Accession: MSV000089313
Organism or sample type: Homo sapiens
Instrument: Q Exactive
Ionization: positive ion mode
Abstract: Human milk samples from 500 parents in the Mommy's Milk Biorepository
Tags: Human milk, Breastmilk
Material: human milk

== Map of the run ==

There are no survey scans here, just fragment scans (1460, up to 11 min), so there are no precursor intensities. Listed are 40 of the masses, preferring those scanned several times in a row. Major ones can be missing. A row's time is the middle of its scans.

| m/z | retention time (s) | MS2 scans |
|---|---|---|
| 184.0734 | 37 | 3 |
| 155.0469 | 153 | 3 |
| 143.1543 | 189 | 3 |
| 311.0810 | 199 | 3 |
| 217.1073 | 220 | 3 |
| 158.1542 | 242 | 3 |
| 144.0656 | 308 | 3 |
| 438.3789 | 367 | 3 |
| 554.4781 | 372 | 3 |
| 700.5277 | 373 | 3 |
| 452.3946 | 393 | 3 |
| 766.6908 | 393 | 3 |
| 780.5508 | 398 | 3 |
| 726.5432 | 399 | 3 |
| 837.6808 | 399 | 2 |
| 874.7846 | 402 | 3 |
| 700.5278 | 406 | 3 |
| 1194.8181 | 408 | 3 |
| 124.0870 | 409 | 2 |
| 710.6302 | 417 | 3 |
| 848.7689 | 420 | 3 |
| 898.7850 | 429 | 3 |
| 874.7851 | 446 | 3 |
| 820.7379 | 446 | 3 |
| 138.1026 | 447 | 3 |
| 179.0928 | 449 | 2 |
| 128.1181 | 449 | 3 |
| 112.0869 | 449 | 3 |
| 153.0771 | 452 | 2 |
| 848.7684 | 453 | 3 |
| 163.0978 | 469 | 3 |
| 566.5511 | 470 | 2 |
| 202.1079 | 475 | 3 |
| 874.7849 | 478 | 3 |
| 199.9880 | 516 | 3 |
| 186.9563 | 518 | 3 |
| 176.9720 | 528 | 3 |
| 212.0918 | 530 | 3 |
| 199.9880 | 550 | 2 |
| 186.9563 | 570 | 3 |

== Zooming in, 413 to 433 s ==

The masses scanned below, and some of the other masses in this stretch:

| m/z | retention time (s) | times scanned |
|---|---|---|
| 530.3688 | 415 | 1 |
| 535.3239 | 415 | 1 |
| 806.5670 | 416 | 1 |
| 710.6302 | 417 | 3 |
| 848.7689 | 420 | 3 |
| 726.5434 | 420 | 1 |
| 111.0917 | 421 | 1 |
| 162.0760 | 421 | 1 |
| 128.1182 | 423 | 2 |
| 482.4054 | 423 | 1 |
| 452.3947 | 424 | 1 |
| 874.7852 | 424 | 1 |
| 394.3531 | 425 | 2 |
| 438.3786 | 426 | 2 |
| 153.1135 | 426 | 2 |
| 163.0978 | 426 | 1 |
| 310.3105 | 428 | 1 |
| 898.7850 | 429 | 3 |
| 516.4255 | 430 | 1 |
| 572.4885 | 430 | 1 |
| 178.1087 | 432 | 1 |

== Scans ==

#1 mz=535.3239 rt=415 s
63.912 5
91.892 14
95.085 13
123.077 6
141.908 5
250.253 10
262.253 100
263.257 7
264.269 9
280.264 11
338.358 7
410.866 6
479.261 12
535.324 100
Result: Best ion formula, uncertain: C28H48NaO8+. This ion alone may not settle the call.

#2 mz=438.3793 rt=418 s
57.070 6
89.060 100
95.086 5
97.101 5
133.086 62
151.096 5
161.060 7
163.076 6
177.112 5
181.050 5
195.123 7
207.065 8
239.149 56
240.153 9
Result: Likely formula C23H48O6 ([M+NH4]+, ion C23H52NO6+). Confidence 0.88. Likely class: Organooxygen compounds.
Candidates for C23H48O6 [M+NH4]+, with the chance of each:
2-[2-[2-[2-(2-tridecoxyethoxy)ethoxy]ethoxy]ethoxy]ethanol, CCCCCCCCCCCCCOCCOCCOCCOCCOCCO, p=0.13
CCCCCCCCCCCC(C)OCCOCCOCCOCCOCCO (in silico), p=0.08
CCCCCCCC(CCCCC)OCCOCCOCCOCCOCCO, p=0.03
other, p=0.76
Peaks:
m/z 239.149 C10H23O6+
m/z 195.123 C8H19O5+
m/z 151.096 C6H15O4+
m/z 97.101 C7H13+
m/z 95.086 C7H11+
m/z 57.070 C4H9+

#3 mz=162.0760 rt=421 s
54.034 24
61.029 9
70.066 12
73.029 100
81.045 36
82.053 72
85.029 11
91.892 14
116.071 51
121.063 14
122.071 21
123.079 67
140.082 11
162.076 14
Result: The ion is C6H12NO4+. Much of the strong signal is not assigned to this ion.

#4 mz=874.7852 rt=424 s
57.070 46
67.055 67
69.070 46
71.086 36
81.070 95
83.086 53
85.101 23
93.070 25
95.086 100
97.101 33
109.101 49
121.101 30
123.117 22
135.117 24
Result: Best ion formula, uncertain: C55H104NO6+.
Peaks:
m/z 135.117 C10H15+
m/z 123.117 C9H15+
m/z 121.101 C9H13+
m/z 109.101 C8H13+
m/z 97.101 C7H13+
m/z 95.086 C7H11+
m/z 93.070 C7H9+
m/z 85.101 C6H13+
m/z 83.086 C6H11+
m/z 81.070 C6H9+
m/z 71.086 C5H11+
m/z 69.070 C5H9+
m/z 67.055 C5H7+
m/z 57.070 C4H9+

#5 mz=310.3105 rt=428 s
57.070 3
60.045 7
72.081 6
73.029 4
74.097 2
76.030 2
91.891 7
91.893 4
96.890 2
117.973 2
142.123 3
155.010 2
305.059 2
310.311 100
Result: Likely formula C20H39NO ([M+H]+, ion C20H40NO+).

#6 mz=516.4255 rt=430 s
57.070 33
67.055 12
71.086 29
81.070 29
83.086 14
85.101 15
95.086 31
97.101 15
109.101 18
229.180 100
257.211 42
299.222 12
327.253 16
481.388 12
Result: Best ion formula, uncertain: C29H58NO6+.
Peaks:
m/z 481.388 C29H53O5+ loss of H2O + NH3
m/z 327.253 C19H35O4+
m/z 299.222 C17H31O4+
m/z 257.211 C15H29O3+
m/z 229.180 C13H25O3+
m/z 109.101 C8H13+
m/z 97.101 C7H13+
m/z 95.086 C7H11+
m/z 85.101 C6H13+
m/z 83.086 C6H11+
m/z 81.070 C6H9+
m/z 71.086 C5H11+
m/z 67.055 C5H7+
m/z 57.070 C4H9+

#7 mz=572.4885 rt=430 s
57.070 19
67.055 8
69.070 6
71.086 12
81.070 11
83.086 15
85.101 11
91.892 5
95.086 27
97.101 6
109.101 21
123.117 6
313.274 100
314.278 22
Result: Best ion formula, uncertain: C33H66NO6+.
Peaks:
m/z 313.274 C19H37O3+
m/z 123.117 C9H15+
m/z 109.101 C8H13+
m/z 97.101 C7H13+
m/z 95.086 C7H11+
m/z 85.101 C6H13+
m/z 83.086 C6H11+
m/z 81.070 C6H9+
m/z 71.086 C5H11+
m/z 69.070 C5H9+
m/z 67.055 C5H7+
m/z 57.070 C4H9+

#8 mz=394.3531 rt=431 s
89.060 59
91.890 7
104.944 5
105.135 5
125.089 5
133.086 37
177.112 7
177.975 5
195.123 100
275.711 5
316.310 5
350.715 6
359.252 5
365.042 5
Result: Likely formula C21H44O5 ([M+NH4]+, ion C21H48NO5+). A better scan would help confirm this. Confidence 0.89.
Candidates for C21H44O5 [M+NH4]+, with the chance of each:
2-[2-[2-(2-tridecoxyethoxy)ethoxy]ethoxy]ethanol, CCCCCCCCCCCCCOCCOCCOCCOCCO, p=0.14
CCCCCCCCCCCC(C)OCCOCCOCCOCCO (in silico), p=0.03
other, p=0.83
Peaks:
m/z 195.123 C8H19O5+

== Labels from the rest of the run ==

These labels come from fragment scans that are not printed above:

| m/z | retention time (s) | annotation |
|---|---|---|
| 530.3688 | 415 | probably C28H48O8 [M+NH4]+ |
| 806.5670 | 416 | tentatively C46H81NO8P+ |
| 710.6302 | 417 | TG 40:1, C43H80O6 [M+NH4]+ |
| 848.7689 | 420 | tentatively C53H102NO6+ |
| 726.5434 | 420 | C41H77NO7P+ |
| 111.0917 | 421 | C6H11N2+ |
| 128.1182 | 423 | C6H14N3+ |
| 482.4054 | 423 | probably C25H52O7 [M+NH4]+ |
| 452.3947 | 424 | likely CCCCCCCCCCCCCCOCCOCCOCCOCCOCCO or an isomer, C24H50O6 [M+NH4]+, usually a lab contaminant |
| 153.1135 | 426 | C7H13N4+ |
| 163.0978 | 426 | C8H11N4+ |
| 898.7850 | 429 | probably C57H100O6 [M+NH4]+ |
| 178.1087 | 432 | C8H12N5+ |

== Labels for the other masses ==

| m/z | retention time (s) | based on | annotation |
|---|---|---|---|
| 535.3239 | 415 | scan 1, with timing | probably [M+Na]+ of the molecule that gives 530.3688 (C28H48O8) |
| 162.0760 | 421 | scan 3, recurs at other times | probably C6H12NO4+ (the spectrum may be mixed) (perhaps background, or a peak's tail) |
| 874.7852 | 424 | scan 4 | tentatively C55H104NO6+ |
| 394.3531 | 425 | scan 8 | probably C21H44O5 [M+NH4]+ |
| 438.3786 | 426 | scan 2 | probably C23H48O6 [M+NH4]+ |
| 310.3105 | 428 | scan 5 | probably C20H39NO [M+H]+ |
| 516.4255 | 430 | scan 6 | tentatively C29H58NO6+ |
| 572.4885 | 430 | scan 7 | tentatively C33H66NO6+ |

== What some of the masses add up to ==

- At 415 s, 2 masses probably come from one molecule, C28H48O8: 530.3688 [M+NH4]+ and 535.3239 [M+Na]+.